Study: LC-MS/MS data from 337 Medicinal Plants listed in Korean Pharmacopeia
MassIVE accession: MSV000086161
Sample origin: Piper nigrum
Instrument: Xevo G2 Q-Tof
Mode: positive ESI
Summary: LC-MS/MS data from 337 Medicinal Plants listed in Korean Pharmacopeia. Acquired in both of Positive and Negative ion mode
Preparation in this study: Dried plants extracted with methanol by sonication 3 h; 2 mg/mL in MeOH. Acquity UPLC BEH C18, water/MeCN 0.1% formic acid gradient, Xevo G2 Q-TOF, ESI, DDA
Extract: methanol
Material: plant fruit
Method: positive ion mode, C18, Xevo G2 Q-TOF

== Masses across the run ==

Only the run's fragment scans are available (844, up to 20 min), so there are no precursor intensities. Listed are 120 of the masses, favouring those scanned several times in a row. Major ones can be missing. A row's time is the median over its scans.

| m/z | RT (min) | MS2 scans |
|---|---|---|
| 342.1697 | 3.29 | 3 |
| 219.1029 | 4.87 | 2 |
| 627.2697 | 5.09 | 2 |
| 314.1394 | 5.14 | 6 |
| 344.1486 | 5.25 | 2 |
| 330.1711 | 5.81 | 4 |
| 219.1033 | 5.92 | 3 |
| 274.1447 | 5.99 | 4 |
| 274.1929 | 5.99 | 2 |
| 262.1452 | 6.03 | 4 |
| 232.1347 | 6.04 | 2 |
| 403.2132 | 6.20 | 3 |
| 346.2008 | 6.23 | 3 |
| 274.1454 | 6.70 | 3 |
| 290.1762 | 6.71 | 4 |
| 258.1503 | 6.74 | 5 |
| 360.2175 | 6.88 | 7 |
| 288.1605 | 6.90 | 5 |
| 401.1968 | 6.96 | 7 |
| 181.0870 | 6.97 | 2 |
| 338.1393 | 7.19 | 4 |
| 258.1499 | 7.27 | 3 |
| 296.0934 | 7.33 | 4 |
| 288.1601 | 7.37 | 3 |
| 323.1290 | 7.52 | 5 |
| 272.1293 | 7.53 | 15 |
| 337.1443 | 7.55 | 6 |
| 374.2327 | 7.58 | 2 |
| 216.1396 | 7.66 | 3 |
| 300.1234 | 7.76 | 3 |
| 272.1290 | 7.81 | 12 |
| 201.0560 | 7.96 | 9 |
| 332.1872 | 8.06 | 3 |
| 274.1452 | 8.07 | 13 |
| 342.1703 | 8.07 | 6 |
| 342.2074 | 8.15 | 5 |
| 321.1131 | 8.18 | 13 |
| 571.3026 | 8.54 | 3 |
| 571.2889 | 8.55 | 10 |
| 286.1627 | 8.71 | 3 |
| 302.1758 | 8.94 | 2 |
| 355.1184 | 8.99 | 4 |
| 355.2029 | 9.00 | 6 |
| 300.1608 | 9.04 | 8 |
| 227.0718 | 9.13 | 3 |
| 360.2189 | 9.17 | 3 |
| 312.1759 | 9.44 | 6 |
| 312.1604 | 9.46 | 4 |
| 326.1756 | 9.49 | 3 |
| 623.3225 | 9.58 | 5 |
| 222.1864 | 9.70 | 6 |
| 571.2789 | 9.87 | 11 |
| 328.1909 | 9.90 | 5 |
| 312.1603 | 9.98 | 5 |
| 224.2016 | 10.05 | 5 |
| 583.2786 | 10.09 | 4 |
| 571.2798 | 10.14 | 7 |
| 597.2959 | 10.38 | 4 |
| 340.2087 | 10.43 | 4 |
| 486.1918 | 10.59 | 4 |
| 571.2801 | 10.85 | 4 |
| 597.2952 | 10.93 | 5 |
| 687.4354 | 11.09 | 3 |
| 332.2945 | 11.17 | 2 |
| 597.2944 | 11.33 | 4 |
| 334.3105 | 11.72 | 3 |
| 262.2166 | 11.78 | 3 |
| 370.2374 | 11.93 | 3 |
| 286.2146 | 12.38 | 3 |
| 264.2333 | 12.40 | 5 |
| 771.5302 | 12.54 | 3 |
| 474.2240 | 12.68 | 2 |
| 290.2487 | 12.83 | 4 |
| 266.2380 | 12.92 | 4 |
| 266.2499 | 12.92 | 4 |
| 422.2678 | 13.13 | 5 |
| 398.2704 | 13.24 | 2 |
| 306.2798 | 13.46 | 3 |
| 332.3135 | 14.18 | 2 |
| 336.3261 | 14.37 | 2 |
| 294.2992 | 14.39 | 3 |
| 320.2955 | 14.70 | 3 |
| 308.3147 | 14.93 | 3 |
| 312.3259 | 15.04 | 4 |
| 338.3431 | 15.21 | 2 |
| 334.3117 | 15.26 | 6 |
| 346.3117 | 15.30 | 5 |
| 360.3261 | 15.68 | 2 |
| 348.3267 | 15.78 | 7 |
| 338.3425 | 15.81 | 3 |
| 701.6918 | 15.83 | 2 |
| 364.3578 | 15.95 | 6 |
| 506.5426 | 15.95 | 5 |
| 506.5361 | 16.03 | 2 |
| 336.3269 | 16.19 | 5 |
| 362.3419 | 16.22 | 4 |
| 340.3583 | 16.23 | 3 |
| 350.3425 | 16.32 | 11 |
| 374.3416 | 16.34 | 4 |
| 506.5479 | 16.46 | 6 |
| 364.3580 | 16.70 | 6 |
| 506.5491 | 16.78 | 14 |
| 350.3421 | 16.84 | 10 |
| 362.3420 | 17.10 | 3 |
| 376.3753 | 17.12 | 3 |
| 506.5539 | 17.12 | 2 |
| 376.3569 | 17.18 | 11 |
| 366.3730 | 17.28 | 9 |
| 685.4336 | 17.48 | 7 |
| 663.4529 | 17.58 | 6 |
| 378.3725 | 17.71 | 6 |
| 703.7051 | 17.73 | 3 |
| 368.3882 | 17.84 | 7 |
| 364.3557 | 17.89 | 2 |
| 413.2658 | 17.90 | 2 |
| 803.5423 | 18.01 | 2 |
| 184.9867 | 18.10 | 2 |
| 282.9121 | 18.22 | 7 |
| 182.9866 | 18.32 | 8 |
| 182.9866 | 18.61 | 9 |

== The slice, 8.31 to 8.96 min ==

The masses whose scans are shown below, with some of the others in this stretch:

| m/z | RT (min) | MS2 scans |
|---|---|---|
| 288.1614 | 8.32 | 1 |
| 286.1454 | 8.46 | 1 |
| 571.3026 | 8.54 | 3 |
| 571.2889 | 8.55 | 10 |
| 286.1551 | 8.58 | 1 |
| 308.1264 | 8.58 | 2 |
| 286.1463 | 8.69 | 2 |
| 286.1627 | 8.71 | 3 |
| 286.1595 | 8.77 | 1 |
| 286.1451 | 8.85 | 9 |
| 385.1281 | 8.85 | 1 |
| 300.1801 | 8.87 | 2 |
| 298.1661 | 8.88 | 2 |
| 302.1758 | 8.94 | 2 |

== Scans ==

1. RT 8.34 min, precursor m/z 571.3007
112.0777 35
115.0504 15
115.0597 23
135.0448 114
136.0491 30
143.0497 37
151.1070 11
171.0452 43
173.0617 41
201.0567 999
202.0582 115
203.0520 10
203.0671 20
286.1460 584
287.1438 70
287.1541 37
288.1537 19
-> Formula candidates: C29H44N2NaO8+, score 0.10.

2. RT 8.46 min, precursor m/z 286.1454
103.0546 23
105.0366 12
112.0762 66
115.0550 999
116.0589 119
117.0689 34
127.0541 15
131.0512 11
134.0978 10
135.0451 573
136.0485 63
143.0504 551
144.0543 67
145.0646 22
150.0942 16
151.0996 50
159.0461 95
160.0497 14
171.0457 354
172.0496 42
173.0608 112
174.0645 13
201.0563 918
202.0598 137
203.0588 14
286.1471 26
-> [M+H]+, C17H19NO3, O=C(C=CC=Cc1ccc2c(c1)OCO2)N1CCCCC1, Piperine [level 2].
Peaks:
  103.0546 = C8H7+
  112.0762 = C6H10NO+
  115.0550 = C9H7+
  127.0541 = C10H7+
  135.0451 = C8H7O2+
  143.0504 = C10H7O+
  159.0461 = C10H7O2+
  171.0457 = C11H7O2+
  173.0608 = C11H9O2+
  201.0563 = C12H9O3+ (loss of C5H11N)
  286.1471 = C17H20NO3+ precursor

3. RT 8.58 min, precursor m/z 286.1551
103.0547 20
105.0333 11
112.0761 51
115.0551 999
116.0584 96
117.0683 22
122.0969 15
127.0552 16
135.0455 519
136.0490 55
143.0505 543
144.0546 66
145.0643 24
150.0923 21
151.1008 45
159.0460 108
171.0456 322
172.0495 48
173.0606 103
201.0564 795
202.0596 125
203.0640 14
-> Tentative composition C16H20N3O2+.
Peaks:
  112.0761 = C6H10NO+
  115.0551 = C9H7+
  135.0455 = C8H7O2+
  143.0505 = C10H7O+
  159.0460 = C10H7O2+
  171.0456 = C11H7O2+
  173.0606 = C11H9O2+

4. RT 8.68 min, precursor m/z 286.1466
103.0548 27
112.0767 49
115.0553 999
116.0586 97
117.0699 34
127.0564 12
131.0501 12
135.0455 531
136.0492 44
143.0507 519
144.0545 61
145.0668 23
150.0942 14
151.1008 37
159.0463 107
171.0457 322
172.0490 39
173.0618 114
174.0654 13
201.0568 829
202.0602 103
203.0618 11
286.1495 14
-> [M+H]+ of Piperine (C17H19NO3); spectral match. O=C(C=CC=Cc1ccc2c(c1)OCO2)N1CCCCC1.
Peaks:
  103.0548 = C8H7+
  112.0767 = C6H10NO+
  115.0553 = C9H7+
  117.0699 = C9H9+
  127.0564 = C10H7+
  135.0455 = C8H7O2+
  143.0507 = C10H7O+
  159.0463 = C10H7O2+
  171.0457 = C11H7O2+
  173.0618 = C11H9O2+
  201.0568 = C12H9O3+ (loss of C5H11N)

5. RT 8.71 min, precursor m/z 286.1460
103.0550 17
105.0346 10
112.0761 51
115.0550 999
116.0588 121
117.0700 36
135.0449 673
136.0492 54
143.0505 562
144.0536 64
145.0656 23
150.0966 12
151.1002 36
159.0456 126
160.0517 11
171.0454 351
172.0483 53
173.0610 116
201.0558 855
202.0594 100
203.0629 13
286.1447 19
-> Putatively Piperine (C17H19NO3, [M+H]+): O=C(C=CC=Cc1ccc2c(c1)OCO2)N1CCCCC1.
Peaks:
  103.0550 = C8H7+
  105.0346 = C7H5O+
  112.0761 = C6H10NO+
  115.0550 = C9H7+
  117.0700 = C9H9+
  135.0449 = C8H7O2+
  143.0505 = C10H7O+
  159.0456 = C10H7O2+
  171.0454 = C11H7O2+
  173.0610 = C11H9O2+
  201.0558 = C12H9O3+ (loss of C5H11N)
  286.1447 = C17H20NO3+ precursor

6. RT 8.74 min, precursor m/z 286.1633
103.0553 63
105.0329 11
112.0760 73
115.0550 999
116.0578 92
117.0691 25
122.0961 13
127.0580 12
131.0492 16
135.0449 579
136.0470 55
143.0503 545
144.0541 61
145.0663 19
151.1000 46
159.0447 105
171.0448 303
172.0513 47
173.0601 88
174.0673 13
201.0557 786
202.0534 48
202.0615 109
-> Fragments with one fitting formula: 115.0550 C9H7+, 103.0553 C8H7+.

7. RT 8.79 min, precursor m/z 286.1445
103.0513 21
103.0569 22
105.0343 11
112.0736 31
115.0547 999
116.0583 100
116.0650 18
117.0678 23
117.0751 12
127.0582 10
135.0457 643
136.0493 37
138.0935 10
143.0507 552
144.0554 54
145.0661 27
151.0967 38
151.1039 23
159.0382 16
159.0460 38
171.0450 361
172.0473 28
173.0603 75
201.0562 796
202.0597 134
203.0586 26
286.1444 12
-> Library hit: Piperine; C17H19NO3; [M+H]+; O=C(C=CC=Cc1ccc2c(c1)OCO2)N1CCCCC1.
Peaks:
  105.0343 = C7H5O+
  115.0547 = C9H7+
  135.0457 = C8H7O2+
  143.0507 = C10H7O+
  159.0460 = C10H7O2+
  171.0450 = C11H7O2+
  173.0603 = C11H9O2+
  201.0562 = C12H9O3+ (loss of C5H11N)
  286.1444 = C17H20NO3+ precursor

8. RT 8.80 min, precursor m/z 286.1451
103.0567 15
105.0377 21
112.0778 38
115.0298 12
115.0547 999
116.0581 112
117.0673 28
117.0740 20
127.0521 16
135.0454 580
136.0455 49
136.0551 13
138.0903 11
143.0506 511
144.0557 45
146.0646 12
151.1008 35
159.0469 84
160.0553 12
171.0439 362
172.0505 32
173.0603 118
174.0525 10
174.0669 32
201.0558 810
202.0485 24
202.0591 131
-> [M+H]+ of Piperine (C17H19NO3); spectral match. O=C(C=CC=Cc1ccc2c(c1)OCO2)N1CCCCC1.
Peaks:
  112.0778 = C6H10NO+
  115.0547 = C9H7+
  135.0454 = C8H7O2+
  143.0506 = C10H7O+
  171.0439 = C11H7O2+
  173.0603 = C11H9O2+
  201.0558 = C12H9O3+ (loss of C5H11N)

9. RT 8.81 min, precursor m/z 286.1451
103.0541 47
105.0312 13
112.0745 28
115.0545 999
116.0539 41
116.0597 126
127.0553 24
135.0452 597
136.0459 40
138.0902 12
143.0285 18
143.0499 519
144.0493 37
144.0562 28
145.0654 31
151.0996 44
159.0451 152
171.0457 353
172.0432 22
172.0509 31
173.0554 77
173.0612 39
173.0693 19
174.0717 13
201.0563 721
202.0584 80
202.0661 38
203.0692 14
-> [M+H]+ of Piperine (C17H19NO3); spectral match. O=C(C=CC=Cc1ccc2c(c1)OCO2)N1CCCCC1 Stereochemistry is not determined.
Peaks:
  103.0541 = C8H7+
  115.0545 = C9H7+
  127.0553 = C10H7+
  135.0452 = C8H7O2+
  143.0499 = C10H7O+
  159.0451 = C10H7O2+
  171.0457 = C11H7O2+
  173.0612 = C11H9O2+
  201.0563 = C12H9O3+ (loss of C5H11N)

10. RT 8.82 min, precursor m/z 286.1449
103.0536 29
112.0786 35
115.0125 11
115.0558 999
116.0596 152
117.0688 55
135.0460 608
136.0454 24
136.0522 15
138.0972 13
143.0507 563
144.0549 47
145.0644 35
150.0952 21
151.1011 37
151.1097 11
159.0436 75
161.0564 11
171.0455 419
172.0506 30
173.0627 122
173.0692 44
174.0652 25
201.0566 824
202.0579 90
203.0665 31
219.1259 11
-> Neutral formula C17H19NO3 ([M+H]+); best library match Piperine, SMILES O=C(C=CC=Cc1ccc2c(c1)OCO2)N1CCCCC1.
Peaks:
  103.0536 = C8H7+
  115.0558 = C9H7+
  135.0460 = C8H7O2+
  143.0507 = C10H7O+
  171.0455 = C11H7O2+
  201.0566 = C12H9O3+ (loss of C5H11N)

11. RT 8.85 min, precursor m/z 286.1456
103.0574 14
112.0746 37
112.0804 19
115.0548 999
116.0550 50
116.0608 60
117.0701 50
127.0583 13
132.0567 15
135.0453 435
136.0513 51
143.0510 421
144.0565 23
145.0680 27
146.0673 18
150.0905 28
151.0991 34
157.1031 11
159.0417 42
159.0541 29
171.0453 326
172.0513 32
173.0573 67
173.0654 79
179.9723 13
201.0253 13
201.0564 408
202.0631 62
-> [M+H]+ of Piperine (C17H19NO3); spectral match. O=C(C=CC=Cc1ccc2c(c1)OCO2)N1CCCCC1 Isomers are not excluded.
Peaks:
  115.0548 = C9H7+
  117.0701 = C9H9+
  135.0453 = C8H7O2+
  143.0510 = C10H7O+
  171.0453 = C11H7O2+
  201.0564 = C12H9O3+ (loss of C5H11N)

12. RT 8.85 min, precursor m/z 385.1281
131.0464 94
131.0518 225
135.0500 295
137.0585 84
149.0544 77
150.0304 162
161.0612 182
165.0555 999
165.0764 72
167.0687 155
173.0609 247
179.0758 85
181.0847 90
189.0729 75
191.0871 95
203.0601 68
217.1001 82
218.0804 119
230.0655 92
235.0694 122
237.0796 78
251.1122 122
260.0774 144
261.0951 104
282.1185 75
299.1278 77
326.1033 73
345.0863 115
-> Ion C21H21O7+, likely [M+H]+ of C21H20O7; structure open.
Possible structures for C21H20O7 [M+H]+ (probability):
  COc1cc(CC2C(=O)OCC2Cc2ccc3c(c2)OCO3)cc2c1OCO2 (0.38)
  Demethoxyexcelsin, COc1cc(C2OCC3C(c4ccc5c(c4)OCO5)OCC23)cc2c1OCO2 (0.12)
  COc1ccc(C(=O)C2COC(=O)C2Cc2ccc3c(c2)OCO3)cc1OC (0.07)
  none of these (0.43)
Peaks:
  161.0612 = C10H9O2+
  165.0555 = C9H9O3+
  165.0764 = C6H13O5+
  173.0609 = C11H9O2+
  191.0871 = C15H11+
  261.0951 = C18H13O2+
  299.1278 = C18H19O4+ (loss of C3H2O3)

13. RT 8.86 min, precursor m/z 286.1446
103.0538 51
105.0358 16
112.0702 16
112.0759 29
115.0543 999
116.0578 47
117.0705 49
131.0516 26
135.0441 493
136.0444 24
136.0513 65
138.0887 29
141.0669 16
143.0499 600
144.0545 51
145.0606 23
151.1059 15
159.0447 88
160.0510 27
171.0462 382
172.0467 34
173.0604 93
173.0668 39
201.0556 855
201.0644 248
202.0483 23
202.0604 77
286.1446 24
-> Piperine, C17H19NO3, [M+H]+, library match (level 2). SMILES O=C(C=CC=Cc1ccc2c(c1)OCO2)N1CCCCC1.
Peaks:
  103.0538 = C8H7+
  112.0759 = C6H10NO+
  115.0543 = C9H7+
  117.0705 = C9H9+
  135.0441 = C8H7O2+
  143.0499 = C10H7O+
  159.0447 = C10H7O2+
  171.0462 = C11H7O2+
  173.0604 = C11H9O2+
  201.0556 = C12H9O3+ (loss of C5H11N)
  286.1446 = C17H20NO3+ precursor

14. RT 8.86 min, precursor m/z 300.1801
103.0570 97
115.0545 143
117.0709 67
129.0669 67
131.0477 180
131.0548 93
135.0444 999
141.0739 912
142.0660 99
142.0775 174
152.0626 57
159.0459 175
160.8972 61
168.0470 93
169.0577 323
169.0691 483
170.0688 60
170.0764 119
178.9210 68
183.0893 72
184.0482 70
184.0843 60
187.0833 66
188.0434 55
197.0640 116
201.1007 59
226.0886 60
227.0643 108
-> Fragments with one fitting formula: 142.0660 C10H8N+, 117.0709 C9H9+.

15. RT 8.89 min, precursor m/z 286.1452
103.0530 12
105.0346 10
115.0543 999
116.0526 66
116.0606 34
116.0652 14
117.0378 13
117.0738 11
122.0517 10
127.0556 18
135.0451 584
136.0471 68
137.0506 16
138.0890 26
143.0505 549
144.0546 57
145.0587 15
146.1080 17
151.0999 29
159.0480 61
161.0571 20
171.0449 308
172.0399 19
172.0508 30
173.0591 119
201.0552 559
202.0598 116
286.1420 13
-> [M+H]+, C17H19NO3, O=C(C=CC=Cc1ccc2c(c1)OCO2)N1CCCCC1, Piperine [level 2] Regioisomers cannot be ruled out by MS2.
Peaks:
  105.0346 = C7H5O+
  115.0543 = C9H7+
  127.0556 = C10H7+
  135.0451 = C8H7O2+
  143.0505 = C10H7O+
  171.0449 = C11H7O2+
  201.0552 = C12H9O3+ (loss of C5H11N)

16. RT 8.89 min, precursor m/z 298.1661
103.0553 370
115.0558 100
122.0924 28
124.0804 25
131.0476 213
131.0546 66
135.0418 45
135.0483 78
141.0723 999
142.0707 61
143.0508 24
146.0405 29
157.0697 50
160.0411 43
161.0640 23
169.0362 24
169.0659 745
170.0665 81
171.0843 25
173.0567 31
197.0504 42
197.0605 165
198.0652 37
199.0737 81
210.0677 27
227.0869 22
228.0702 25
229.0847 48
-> Fragments with one fitting formula: 115.0558 C9H7+, 103.0553 C8H7+.

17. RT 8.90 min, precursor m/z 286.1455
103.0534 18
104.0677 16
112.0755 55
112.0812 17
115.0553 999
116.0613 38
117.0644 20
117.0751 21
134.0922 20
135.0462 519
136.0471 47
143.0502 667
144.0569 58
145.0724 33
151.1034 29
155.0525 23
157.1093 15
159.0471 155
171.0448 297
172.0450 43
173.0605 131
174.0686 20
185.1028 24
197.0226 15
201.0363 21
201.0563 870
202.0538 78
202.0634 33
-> [M+H]+, C17H19NO3, O=C(C=CC=Cc1ccc2c(c1)OCO2)N1CCCCC1, Piperine [level 2] Isomers are not excluded.
Peaks:
  103.0534 = C8H7+
  112.0755 = C6H10NO+
  115.0553 = C9H7+
  135.0462 = C8H7O2+
  143.0502 = C10H7O+
  171.0448 = C11H7O2+
  173.0605 = C11H9O2+
  201.0563 = C12H9O3+ (loss of C5H11N)

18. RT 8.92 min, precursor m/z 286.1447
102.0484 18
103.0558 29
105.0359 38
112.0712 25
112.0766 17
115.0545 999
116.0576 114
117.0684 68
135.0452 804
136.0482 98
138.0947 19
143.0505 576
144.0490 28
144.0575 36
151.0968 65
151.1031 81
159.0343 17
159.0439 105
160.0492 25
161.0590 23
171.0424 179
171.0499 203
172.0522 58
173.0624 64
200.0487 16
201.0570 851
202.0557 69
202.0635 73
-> Level 3: C17H19NO3 | [M+H]+ | Piperine or isomer | O=C(C=CC=Cc1ccc2c(c1)OCO2)N1CCCCC1.
Peaks:
  103.0558 = C8H7+
  112.0766 = C6H10NO+
  115.0545 = C9H7+
  135.0452 = C8H7O2+
  143.0505 = C10H7O+
  159.0439 = C10H7O2+
  173.0624 = C11H9O2+
  201.0570 = C12H9O3+ (loss of C5H11N)

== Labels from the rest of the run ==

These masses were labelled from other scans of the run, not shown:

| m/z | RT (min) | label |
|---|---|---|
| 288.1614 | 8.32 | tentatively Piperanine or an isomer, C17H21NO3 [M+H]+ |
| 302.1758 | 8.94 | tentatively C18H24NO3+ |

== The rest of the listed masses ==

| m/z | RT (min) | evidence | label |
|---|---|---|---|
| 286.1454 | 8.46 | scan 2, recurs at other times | putatively Piperine, C17H19NO3 [M+H]+ (perhaps background, or a peak's tail) |
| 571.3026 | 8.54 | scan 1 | unassigned |
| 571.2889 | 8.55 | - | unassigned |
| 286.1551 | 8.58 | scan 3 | tentatively C16H20N3O2+ |
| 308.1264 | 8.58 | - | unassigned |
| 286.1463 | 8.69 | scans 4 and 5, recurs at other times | putatively Piperine, C17H19NO3 [M+H]+ (perhaps background, or a peak's tail) |
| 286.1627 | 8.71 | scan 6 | unassigned |
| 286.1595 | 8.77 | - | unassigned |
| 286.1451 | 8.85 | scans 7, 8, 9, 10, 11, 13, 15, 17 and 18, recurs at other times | putatively Piperine, C17H19NO3 [M+H]+ (perhaps background, or a peak's tail) |
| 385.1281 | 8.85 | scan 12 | probably C21H20O7 [M+H]+ |
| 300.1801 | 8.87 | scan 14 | unassigned |
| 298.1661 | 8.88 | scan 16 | unassigned |